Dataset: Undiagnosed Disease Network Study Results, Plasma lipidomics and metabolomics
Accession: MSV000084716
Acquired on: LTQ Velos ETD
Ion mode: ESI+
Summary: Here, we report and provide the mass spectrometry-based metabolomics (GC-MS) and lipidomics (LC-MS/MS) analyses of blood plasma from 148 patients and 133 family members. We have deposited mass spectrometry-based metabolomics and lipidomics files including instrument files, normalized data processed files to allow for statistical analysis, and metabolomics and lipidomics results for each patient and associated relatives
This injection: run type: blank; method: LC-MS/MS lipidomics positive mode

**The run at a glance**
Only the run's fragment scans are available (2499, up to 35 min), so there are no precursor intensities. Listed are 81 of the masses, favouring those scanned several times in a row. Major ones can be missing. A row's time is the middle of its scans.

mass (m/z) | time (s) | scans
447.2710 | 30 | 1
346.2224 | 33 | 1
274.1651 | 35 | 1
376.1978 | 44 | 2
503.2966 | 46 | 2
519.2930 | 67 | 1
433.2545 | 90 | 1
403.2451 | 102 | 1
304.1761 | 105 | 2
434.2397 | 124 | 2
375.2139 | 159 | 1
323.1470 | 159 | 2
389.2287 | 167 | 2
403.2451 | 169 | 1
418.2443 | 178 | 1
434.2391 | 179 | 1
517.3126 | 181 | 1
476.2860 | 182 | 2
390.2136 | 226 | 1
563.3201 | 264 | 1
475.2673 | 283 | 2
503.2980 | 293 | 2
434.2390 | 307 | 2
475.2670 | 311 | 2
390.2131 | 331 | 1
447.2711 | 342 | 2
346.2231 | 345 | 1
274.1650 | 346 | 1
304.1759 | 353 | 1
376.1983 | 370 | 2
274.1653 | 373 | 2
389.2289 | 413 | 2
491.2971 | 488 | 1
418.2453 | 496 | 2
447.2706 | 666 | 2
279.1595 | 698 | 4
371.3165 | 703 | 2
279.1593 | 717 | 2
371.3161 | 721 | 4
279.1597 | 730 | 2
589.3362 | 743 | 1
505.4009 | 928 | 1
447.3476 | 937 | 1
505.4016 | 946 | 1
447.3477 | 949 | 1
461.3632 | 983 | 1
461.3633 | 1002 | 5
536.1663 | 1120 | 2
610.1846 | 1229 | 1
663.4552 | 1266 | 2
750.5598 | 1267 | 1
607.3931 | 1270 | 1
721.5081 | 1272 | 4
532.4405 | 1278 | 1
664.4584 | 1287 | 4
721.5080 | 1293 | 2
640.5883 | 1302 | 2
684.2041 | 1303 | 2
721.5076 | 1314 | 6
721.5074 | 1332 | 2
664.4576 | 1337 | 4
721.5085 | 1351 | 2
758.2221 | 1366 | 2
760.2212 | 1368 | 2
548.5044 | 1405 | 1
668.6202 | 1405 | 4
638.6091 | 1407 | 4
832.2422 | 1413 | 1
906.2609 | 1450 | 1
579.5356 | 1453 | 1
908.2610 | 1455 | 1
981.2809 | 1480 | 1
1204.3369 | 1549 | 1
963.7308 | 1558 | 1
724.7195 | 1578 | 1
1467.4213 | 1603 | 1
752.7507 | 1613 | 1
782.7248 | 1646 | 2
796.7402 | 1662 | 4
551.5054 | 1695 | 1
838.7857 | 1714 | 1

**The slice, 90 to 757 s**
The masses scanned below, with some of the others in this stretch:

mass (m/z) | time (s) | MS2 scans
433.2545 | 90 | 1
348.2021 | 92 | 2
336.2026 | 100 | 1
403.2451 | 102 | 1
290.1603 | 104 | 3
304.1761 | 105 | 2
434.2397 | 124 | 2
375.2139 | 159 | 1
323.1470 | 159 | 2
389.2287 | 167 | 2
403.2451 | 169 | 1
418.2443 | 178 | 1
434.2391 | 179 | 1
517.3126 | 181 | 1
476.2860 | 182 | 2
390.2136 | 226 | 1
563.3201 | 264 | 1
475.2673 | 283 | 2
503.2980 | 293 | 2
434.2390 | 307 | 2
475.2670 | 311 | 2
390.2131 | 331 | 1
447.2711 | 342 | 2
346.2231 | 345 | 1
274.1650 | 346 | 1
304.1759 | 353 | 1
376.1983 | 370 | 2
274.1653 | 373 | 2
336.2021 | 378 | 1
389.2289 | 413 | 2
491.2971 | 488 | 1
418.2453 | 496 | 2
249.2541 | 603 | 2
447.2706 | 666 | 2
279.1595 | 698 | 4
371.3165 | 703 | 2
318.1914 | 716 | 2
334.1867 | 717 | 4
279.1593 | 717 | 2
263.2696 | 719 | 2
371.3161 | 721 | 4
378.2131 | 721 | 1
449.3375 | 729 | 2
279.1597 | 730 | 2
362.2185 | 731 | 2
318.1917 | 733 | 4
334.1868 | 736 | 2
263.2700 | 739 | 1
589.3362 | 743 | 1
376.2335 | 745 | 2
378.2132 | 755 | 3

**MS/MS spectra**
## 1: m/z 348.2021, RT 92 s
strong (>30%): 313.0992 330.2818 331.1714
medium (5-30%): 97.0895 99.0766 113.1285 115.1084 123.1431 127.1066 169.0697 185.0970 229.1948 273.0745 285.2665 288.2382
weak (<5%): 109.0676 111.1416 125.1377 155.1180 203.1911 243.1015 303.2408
Tentative composition C16H30NO7+. This scan alone may not settle the call.

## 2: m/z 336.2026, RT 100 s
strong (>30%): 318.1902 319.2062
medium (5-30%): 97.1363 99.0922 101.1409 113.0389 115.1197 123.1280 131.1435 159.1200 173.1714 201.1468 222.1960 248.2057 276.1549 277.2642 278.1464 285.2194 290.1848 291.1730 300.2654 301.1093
By mass alone: 131.1435 C8H19O+, 113.0389 C9H5+, 99.0922 C5H11N2+.

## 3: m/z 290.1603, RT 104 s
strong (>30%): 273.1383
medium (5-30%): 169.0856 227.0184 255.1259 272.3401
Tentative composition C13H24NO6+. Some main peaks are unassigned, so the spectrum may be mixed.

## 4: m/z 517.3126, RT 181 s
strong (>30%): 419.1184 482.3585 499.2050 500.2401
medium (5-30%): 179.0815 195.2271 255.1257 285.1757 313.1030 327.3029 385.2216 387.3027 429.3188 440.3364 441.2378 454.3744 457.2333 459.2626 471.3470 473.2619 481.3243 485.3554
Tentative composition C25H45N2O9+. Another ion of the same compound would help confirm this. Some main peaks are unassigned, so the spectrum may be mixed.

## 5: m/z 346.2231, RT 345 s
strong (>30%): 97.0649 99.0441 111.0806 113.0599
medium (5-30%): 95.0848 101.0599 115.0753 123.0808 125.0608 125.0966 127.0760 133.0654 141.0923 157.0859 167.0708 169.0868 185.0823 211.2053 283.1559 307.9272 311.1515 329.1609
Ion C17H32NO6+, likely [M+NH4]+ of C17H28O6; structure open.
Peaks: m/z 95.0848 C7H11+; m/z 97.0649 C6H9O+; m/z 99.0441 C5H7O2+; m/z 101.0599 C5H9O2+; m/z 111.0806 C7H11O+; m/z 113.0599 C6H9O2+; m/z 115.0753 C6H11O2+; m/z 123.0808 C8H11O+; m/z 125.0608 C7H9O2+; m/z 125.0966 C8H13O+; m/z 127.0760 C7H11O2+; m/z 133.0654 C9H9O+; m/z 157.0859 C8H13O3+; m/z 167.0708 C9H11O3+; m/z 169.0868 C9H13O3+; m/z 211.2053 C14H27O+

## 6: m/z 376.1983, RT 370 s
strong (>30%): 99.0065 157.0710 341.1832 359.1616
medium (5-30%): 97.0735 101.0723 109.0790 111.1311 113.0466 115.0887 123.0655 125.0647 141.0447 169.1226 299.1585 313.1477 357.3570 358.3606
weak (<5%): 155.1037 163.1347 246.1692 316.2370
By mass alone: 169.1226 C10H17O2+, 141.0447 C9H5N2+, 123.0655 C4H11O4+.

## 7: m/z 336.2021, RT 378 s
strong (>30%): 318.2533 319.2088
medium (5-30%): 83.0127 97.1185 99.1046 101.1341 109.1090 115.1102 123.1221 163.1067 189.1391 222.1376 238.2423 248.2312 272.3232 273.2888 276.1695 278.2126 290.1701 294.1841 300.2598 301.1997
Tentative composition C15H30NO7+. Another ion of the same compound would help confirm this. Some main peaks are unassigned, so the spectrum may be mixed.

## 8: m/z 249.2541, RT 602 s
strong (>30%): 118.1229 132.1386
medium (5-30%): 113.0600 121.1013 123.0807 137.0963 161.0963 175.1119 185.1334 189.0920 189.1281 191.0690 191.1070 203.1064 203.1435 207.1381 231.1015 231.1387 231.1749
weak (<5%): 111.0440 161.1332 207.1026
By mass alone: 132.1386 C7H18NO+, 118.1229 C6H16NO+.

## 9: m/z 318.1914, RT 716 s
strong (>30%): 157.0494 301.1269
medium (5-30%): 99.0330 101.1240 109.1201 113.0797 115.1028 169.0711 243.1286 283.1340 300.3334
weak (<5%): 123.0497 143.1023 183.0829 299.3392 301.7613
Ion formula C15H28NO6+; adduct and structure open. This scan alone may not settle the call. Some main peaks are unassigned, so the spectrum may be mixed.

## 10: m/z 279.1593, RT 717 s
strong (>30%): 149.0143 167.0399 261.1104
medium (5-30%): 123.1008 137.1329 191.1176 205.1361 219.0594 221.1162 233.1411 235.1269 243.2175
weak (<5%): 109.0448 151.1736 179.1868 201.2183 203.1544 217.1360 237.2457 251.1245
Ion formula C16H23O4+; adduct and structure open. This scan alone may not settle the call. Some main peaks are unassigned, so the spectrum may be mixed.

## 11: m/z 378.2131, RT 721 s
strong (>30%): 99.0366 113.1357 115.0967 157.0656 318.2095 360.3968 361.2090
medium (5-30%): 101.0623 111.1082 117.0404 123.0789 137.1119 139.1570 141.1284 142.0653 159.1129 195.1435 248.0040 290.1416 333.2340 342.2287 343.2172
By mass alone: 159.1129 C7H15N2O2+, 142.0653 C10H8N+.

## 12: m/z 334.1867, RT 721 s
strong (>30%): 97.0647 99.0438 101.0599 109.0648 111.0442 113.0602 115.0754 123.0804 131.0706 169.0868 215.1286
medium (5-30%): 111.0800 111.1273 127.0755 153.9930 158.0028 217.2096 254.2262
Ion C15H28NO7+, likely [M+NH4]+ of C15H24O7; structure open. This scan alone may not settle the call.
Peaks: m/z 97.0647 C6H9O+; m/z 99.0438 C5H7O2+; m/z 101.0599 C5H9O2+; m/z 109.0648 C7H9O+; m/z 111.0442 C6H7O2+; m/z 111.0800 C7H11O+; m/z 113.0602 C6H9O2+; m/z 115.0754 C6H11O2+; m/z 123.0804 C8H11O+; m/z 127.0755 C7H11O2+; m/z 131.0706 C6H11O3+; m/z 169.0868 C9H13O3+; m/z 215.1286 C11H19O4+

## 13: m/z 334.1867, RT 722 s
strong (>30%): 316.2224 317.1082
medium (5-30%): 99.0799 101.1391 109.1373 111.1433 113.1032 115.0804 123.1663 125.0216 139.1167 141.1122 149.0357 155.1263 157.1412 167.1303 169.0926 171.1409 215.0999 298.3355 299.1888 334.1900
Ion formula C15H28NO7+; adduct and structure open. This scan alone may not settle the call. Some main peaks are unassigned, so the spectrum may be mixed.

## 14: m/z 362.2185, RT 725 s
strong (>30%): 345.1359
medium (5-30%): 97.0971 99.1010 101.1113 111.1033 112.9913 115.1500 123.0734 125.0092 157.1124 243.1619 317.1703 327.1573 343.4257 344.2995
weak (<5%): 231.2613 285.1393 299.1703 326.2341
Tentative composition C17H32NO7+. This scan alone may not settle the call. Some main peaks are unassigned, so the spectrum may be mixed.

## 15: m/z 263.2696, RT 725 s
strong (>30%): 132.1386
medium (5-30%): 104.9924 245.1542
Tentative composition C14H35N2O2+.
Peaks: m/z 132.1386 C7H18NO+

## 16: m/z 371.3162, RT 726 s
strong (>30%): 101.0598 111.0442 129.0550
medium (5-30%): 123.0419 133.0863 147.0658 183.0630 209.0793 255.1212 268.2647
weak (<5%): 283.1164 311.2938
Tentatively Di(2-ethylhexyl) adipate, CCCCC(CC)COC(=O)CCCCC(=O)OCC(CC)CCCC (C22H42O4, [M+H]+). Likely class: Fatty Acyls.
Chance of each structure for C22H42O4 [M+H]+: Di(2-ethylhexyl) adipate, CCCCC(CC)COC(=O)CCCCC(=O)OCC(CC)CCCC (0.67); Dioctyl adipate, CCCCCCCCOC(=O)CCCCC(=O)OCCCCCCCC (0.11); other (0.22)
Peaks: m/z 101.0598 C5H9O2+; m/z 111.0442 C6H7O2+; m/z 129.0550 C6H9O3+; m/z 147.0658 C6H11O4+

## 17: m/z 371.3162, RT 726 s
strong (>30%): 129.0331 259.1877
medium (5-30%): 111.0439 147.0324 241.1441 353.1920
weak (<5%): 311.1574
Tentative composition C22H43O4+. This scan alone may not settle the call. Some main peaks are unassigned, so the spectrum may be mixed.

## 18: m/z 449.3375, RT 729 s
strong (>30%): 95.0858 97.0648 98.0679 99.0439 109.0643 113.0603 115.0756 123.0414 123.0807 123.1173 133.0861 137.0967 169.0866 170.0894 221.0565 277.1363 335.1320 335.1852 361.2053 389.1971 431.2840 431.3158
Tentative composition C26H45N2O4+. This scan alone may not settle the call.

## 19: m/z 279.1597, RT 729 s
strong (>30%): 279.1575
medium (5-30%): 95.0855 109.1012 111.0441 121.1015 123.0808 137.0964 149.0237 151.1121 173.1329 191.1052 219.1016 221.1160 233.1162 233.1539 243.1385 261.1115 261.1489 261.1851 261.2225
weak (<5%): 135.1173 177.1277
Ion C16H23O4+, likely [M+H]+ of C16H22O4; structure open.
Chance of each structure for C16H22O4 [M+H]+: Dibutyl phthalate, CCCCOC(=O)c1ccccc1C(=O)OCCCC (0.10); other (0.90)
Peaks: m/z 95.0855 C7H11+; m/z 109.1012 C8H13+; m/z 111.0441 C6H7O2+; m/z 121.1015 C9H13+; m/z 123.0808 C8H11O+; m/z 135.1173 C10H15+; m/z 137.0964 C9H13O+; m/z 149.0237 C8H5O3+; m/z 151.1121 C10H15O+; m/z 173.1329 C13H17+; m/z 177.1277 C12H17O+; m/z 219.1016 C13H15O3+; m/z 233.1539 C15H21O2+; m/z 243.1385 C16H19O2+; m/z 261.1489 C16H21O3+; m/z 279.1575 precursor

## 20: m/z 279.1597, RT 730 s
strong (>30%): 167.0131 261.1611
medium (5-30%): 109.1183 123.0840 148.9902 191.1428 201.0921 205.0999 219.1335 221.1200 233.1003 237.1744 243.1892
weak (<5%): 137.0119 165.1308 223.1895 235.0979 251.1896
Tentative composition C16H23O4+. Some main peaks are unassigned, so the spectrum may be mixed.

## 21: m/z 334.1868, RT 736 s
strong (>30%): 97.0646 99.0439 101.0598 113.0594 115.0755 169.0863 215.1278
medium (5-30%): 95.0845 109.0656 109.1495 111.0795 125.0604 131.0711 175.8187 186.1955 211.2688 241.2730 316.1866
Ion C15H28NO7+, likely [M+NH4]+ of C15H24O7; structure open. This scan alone may not settle the call.
Peaks: m/z 97.0646 C6H9O+; m/z 99.0439 C5H7O2+; m/z 101.0598 C5H9O2+; m/z 109.0656 C7H9O+; m/z 113.0594 C6H9O2+; m/z 115.0755 C6H11O2+; m/z 125.0604 C7H9O2+; m/z 131.0711 C6H11O3+; m/z 169.0863 C9H13O3+; m/z 215.1278 C11H19O4+

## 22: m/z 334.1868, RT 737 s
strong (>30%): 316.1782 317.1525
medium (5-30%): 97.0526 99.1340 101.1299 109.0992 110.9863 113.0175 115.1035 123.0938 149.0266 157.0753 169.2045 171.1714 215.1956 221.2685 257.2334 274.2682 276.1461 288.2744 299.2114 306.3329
Ion formula C15H28NO7+; adduct and structure open. This scan alone may not settle the call. Some main peaks are unassigned, so the spectrum may be mixed.

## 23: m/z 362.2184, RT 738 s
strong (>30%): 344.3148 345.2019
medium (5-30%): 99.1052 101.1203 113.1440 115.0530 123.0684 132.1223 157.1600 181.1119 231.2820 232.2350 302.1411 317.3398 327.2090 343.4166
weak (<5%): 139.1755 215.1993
Ion formula C17H32NO7+; adduct and structure open. This scan alone may not settle the call. Some main peaks are unassigned, so the spectrum may be mixed.

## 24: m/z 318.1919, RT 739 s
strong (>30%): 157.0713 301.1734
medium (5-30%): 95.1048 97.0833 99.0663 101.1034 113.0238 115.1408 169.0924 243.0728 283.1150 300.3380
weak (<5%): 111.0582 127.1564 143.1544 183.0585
Ion formula C15H28NO6+; adduct and structure open. This scan alone may not settle the call. Some main peaks are unassigned, so the spectrum may be mixed.

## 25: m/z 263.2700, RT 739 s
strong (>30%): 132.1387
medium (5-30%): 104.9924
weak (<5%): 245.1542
Tentative composition C14H35N2O2+.
Peaks: m/z 132.1387 C7H18NO+

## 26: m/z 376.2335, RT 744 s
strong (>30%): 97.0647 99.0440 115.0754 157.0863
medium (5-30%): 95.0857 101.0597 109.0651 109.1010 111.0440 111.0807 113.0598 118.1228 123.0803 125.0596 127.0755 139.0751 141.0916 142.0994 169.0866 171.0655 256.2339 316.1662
Tentative formulas, best first: C18H34NO7+, score 0.86. If C18H34NO7+: fragment formulas: 171.0655 C8H11O4+, 169.0866 C9H13O3+, 157.0863 C8H13O3+, 141.0916 C8H13O2+, 139.0751 C8H11O2+, 127.0755 C7H11O2+, 125.0596 C7H9O2+, 123.0803 C8H11O+, 115.0754 C6H11O2+, 113.0598 C6H9O2+, 111.0807 C7H11O+, 111.0440 C6H7O2+, 109.1010 C8H13+, 109.0651 C7H9O+, 101.0597 C5H9O2+, 99.0440 C5H7O2+, 97.0647 C6H9O+, 95.0857 C7H11+.

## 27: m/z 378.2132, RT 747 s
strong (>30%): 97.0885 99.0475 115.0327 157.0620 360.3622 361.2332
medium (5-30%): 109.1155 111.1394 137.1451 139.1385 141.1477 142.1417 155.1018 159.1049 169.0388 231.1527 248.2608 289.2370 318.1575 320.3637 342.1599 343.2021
Tentative composition C17H32NO8+. This scan alone may not settle the call. Some main peaks are unassigned, so the spectrum may be mixed.

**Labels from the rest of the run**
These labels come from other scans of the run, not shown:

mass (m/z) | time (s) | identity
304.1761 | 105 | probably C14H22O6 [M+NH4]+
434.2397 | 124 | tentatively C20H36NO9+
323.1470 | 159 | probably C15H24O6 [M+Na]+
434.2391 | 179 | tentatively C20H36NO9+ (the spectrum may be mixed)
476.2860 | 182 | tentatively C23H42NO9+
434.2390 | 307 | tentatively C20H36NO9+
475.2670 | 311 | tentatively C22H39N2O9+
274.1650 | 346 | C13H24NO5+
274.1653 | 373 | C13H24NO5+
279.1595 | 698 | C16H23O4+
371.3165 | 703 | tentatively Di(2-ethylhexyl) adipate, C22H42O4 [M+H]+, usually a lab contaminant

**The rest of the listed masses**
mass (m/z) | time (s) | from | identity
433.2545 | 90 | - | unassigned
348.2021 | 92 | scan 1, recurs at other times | tentatively C16H30NO7+ (perhaps background, or a peak's tail)
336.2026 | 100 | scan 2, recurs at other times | unassigned (perhaps background, or a peak's tail)
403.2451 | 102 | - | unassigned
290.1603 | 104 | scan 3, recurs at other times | tentatively C13H24NO6+ (the spectrum may be mixed) (perhaps background, or a peak's tail)
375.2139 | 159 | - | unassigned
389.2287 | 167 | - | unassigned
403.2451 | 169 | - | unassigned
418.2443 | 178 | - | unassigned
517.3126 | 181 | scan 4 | tentatively C25H45N2O9+ (the spectrum may be mixed)
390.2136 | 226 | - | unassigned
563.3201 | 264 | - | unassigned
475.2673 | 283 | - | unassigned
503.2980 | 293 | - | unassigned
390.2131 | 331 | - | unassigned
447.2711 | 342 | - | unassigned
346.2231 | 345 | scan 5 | probably C17H28O6 [M+NH4]+
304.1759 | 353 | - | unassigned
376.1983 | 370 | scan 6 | unassigned
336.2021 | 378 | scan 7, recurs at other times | tentatively C15H30NO7+ (the spectrum may be mixed) (perhaps background, or a peak's tail)
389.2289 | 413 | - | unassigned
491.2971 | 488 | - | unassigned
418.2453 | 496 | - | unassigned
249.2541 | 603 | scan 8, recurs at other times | unassigned (perhaps background, or a peak's tail)
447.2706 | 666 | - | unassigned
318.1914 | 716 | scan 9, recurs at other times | probably C15H28NO6+ (the spectrum may be mixed) (perhaps background, or a peak's tail)
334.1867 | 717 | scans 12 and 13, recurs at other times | probably C15H24O7 [M+NH4]+ (perhaps background, or a peak's tail)
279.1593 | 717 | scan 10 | probably C16H23O4+ (the spectrum may be mixed)
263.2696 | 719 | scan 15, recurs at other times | tentatively C14H35N2O2+ (perhaps background, or a peak's tail)
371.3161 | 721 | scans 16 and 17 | tentatively Di(2-ethylhexyl) adipate, C22H42O4 [M+H]+, usually a lab contaminant
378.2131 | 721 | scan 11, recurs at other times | unassigned (perhaps background, or a peak's tail)
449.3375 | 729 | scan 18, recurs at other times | tentatively C26H45N2O4+ (perhaps background, or a peak's tail)
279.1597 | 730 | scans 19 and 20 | probably C16H22O4 [M+H]+
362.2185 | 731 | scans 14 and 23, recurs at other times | tentatively C17H32NO7+ (the spectrum may be mixed) (perhaps background, or a peak's tail)
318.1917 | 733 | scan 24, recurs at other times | probably C15H28NO6+ (the spectrum may be mixed) (perhaps background, or a peak's tail)
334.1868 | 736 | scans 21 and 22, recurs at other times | probably C15H24O7 [M+NH4]+ (perhaps background, or a peak's tail)
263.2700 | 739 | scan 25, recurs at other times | tentatively C14H35N2O2+ (perhaps background, or a peak's tail)
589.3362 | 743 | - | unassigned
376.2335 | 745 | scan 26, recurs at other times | unassigned (perhaps background, or a peak's tail)
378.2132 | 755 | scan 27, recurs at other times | tentatively C17H32NO8+ (the spectrum may be mixed) (perhaps background, or a peak's tail)